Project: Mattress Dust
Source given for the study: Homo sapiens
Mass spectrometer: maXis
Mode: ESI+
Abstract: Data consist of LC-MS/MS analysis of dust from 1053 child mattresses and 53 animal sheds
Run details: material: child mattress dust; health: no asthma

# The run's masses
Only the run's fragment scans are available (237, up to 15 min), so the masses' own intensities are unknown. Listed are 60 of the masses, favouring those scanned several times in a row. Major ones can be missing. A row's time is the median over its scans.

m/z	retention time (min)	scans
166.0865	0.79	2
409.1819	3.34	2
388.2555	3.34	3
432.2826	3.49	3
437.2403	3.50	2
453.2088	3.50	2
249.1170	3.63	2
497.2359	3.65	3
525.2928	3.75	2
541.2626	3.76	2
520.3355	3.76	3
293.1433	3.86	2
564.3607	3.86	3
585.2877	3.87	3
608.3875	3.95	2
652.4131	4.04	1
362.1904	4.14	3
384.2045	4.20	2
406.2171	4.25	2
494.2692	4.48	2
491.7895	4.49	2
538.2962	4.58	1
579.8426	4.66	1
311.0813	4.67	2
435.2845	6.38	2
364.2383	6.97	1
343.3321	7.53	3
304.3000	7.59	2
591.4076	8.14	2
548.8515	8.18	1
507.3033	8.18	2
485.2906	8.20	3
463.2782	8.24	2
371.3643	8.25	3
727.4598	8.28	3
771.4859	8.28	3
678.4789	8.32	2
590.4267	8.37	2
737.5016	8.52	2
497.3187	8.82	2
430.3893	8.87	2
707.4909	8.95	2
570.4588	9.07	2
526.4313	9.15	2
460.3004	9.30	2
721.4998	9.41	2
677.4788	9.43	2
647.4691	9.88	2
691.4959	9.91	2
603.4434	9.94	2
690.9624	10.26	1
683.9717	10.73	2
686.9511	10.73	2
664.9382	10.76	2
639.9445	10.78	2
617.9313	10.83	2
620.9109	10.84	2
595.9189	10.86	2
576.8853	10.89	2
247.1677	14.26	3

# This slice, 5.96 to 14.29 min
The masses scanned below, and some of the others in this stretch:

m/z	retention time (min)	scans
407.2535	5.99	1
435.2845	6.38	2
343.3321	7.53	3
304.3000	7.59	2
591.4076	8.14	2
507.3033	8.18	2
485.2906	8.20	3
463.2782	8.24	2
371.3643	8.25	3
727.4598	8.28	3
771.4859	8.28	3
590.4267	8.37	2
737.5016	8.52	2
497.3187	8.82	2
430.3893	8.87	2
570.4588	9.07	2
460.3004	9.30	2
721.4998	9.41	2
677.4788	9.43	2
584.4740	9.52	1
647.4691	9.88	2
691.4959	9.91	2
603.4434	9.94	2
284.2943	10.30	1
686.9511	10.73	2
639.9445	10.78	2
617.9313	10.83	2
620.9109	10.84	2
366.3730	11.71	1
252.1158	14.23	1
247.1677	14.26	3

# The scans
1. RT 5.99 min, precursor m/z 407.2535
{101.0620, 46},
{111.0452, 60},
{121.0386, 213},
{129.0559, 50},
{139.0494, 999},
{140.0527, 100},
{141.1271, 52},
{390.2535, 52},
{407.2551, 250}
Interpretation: Ion formula probably C22H35N2O5+. (p = 0.60).
Fragment ions:
111.0452: C6H7O2+
121.0386: C6H5N2O+
129.0559: C6H9O3+
139.0494: C6H7N2O2+
141.1271: C9H17O+
407.2551: C22H35N2O5+ precursor

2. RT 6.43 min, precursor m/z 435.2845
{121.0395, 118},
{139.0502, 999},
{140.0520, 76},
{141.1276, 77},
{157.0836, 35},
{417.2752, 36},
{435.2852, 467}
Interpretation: Likely formula C24H38N2O5 ([M+H]+, ion C24H39N2O5+). (p = 0.82).
Fragment ions:
121.0395: C6H5N2O+
139.0502: C6H7N2O2+
141.1276: C9H17O+
435.2852: C24H39N2O5+ precursor
Ranked candidates for C24H38N2O5 [M+H]+:
O=C(O)CCCCCCCCCCCCCCCCC(=O)Nc1ncccc1C(=O)O (in silico) 11%
not listed 89%

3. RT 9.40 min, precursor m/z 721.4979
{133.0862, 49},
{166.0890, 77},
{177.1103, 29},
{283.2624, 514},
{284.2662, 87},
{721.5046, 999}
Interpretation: Ion formula probably C36H74NaO12+. This ion alone may not settle the call. (p = 0.74).
Fragment ions:
283.2624: C18H35O2+
721.5046: C36H74NaO12+ precursor

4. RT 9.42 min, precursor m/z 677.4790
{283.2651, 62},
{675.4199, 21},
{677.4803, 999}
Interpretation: Likely formula C34H70O11 ([M+Na]+, ion C34H70NaO11+). (p = 0.92). Class: Organooxygen compounds. This ion alone may not settle the call.
Fragment ions:
283.2651: C18H35O2+
677.4803: C34H70NaO11+ precursor

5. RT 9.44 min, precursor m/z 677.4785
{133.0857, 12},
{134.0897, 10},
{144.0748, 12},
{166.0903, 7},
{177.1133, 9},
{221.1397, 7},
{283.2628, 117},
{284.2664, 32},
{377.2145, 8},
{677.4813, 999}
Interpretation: Tentatively CCCCCCCCCCCCCCOCCOCCOCCOCCOCCOCCOCCOCCOCCOCCO or a related isomer (C34H70O11, [M+Na]+). (p = 0.50). Class: Organooxygen compounds. This ion alone may not settle the call.
Fragment ions:
221.1397: C10H21O5+
283.2628: C18H35O2+
377.2145: C16H34NaO8+
677.4813: C34H70NaO11+ precursor

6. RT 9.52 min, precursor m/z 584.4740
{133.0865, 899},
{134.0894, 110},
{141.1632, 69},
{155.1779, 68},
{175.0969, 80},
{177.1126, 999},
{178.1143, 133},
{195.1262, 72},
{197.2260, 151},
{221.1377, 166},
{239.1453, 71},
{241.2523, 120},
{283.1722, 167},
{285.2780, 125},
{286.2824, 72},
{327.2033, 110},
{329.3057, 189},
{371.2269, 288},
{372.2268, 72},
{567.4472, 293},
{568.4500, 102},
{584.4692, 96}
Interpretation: Tentatively CCCCCCCCCCCCCCOCCOCCOCCOCCOCCOCCOCCOCCO or a related isomer (C30H62O9, [M+NH4]+). (p = 0.52). Class: Organooxygen compounds.
Fragment ions:
141.1632: C10H21+
155.1779: C11H23+
175.0969: C8H15O4+
197.2260: C14H29+
221.1377: C10H21O5+
239.1453: C17H19O+
241.2523: C16H33O+
285.2780: C18H37O2+
327.2033: C14H31O8+
371.2269: C16H35O9+
372.2268: C15H34NO9+
567.4472: C30H63O9+ loss of NH3
584.4692: C30H66NO9+ precursor

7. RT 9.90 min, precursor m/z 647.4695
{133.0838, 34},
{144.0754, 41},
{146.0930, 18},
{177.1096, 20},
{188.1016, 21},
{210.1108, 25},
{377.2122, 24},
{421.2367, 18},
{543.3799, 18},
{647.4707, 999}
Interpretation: Ion formula probably C33H68NaO10+. A better scan would help confirm this.

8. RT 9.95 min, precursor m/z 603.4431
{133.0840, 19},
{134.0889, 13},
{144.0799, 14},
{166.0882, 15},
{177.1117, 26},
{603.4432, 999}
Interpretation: Likely formula C31H64O9 ([M+Na]+, ion C31H64NaO9+). A better scan would help confirm this. (p = 0.77).
Ranked candidates for C31H64O9 [M+Na]+:
CCCCCCCCCCCCCOCCOCCOCCOCCOCCOCCOCCOCCOCC 12%
CCCCCCCCCCCCCCCOCCOCCOCCOCCOCCOCCOCCOCCO 4%
CCCCCCCCCCCCOCC(C)OCC(C)OCC(C)OCCOCCOCCOCCOCCO 3%
not listed 81%

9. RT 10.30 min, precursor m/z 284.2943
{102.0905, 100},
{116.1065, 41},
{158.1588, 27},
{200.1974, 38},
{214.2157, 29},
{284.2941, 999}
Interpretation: Tentatively amylamine-C13:0, CCCCCCCCCCCCC(=O)NCCCCC or a related isomer (C18H37NO, [M+H]+). (p = 0.64).
Fragment ions:
102.0905: C5H12NO+ loss of C13H26
116.1065: C6H14NO+ loss of C12H24
214.2157: C13H28NO+ loss of C5H10
284.2941: C18H38NO+ precursor

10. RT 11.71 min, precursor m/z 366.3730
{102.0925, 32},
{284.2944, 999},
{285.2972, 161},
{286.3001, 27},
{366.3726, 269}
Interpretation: Likely N-cyclohexyloctadecanamide, CCCCCCCCCCCCCCCCCC(=O)NC1CCCCC1 or a close isomer (C24H47NO, [M+H]+). (p = 0.78).
Fragment ions:
284.2944: C18H38NO+ loss of C6H10
366.3726: C24H48NO+ precursor

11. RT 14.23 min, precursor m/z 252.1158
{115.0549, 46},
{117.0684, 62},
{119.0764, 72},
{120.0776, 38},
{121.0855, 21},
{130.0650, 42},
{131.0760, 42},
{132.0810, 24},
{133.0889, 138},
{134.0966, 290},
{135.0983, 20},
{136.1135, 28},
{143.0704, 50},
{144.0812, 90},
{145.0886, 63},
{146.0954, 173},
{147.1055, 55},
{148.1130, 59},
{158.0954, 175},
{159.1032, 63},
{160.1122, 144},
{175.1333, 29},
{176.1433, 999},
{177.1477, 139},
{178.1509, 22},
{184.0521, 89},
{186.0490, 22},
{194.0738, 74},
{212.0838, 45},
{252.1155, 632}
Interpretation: Formula candidates: C12H18N3OS+, score 0.44.

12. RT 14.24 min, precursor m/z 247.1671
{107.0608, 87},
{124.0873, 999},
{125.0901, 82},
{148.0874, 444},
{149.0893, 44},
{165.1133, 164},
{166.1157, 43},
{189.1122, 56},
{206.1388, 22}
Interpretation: Ion formula probably C12H19N6+. (p = 0.74).
Fragment ions:
107.0608: C6H7N2+ loss of C6H12N4
124.0873: C6H10N3+ loss of C6H9N3
148.0874: C8H10N3+ loss of C4H9N3
165.1133: C8H13N4+ loss of C4H6N2
189.1122: C10H13N4+ loss of C2H6N2

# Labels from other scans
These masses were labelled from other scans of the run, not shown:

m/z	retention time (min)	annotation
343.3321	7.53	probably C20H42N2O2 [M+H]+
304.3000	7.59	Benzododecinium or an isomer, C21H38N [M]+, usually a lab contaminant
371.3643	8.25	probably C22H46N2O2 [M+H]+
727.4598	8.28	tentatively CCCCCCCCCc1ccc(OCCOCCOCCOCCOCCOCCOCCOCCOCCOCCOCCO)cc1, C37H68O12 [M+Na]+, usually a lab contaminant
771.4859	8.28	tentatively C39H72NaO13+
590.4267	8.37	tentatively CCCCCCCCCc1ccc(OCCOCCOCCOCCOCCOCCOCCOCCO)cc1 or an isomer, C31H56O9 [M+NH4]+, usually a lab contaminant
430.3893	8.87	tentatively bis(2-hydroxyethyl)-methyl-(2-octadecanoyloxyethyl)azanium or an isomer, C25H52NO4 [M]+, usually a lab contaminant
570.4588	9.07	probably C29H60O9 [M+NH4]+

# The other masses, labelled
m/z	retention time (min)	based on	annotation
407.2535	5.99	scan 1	tentatively C22H35N2O5+
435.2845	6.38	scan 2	probably C24H38N2O5 [M+H]+
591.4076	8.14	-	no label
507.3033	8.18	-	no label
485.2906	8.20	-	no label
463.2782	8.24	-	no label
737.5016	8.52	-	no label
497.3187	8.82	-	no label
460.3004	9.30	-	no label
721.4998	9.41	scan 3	tentatively C36H74NaO12+
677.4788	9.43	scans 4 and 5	tentatively CCCCCCCCCCCCCCOCCOCCOCCOCCOCCOCCOCCOCCOCCOCCO or an isomer, C34H70O11 [M+Na]+, usually a lab contaminant
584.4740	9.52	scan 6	tentatively CCCCCCCCCCCCCCOCCOCCOCCOCCOCCOCCOCCOCCO or an isomer, C30H62O9 [M+NH4]+, usually a lab contaminant
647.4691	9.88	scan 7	tentatively C33H68NaO10+
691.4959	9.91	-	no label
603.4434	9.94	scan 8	probably C31H64O9 [M+Na]+
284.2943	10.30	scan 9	tentatively amylamine-C13:0 or an isomer, C18H37NO [M+H]+
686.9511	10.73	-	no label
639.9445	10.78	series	probably a PEG-type polymer or detergent, in a series 44.026 Da apart in neutral mass
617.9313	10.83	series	probably a PEG-type polymer or detergent, in a series 44.026 Da apart in neutral mass
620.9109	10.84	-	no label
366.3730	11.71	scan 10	likely N-cyclohexyloctadecanamide or an isomer, C24H47NO [M+H]+, usually a lab contaminant
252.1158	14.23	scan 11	no label
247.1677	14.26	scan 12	tentatively C12H19N6+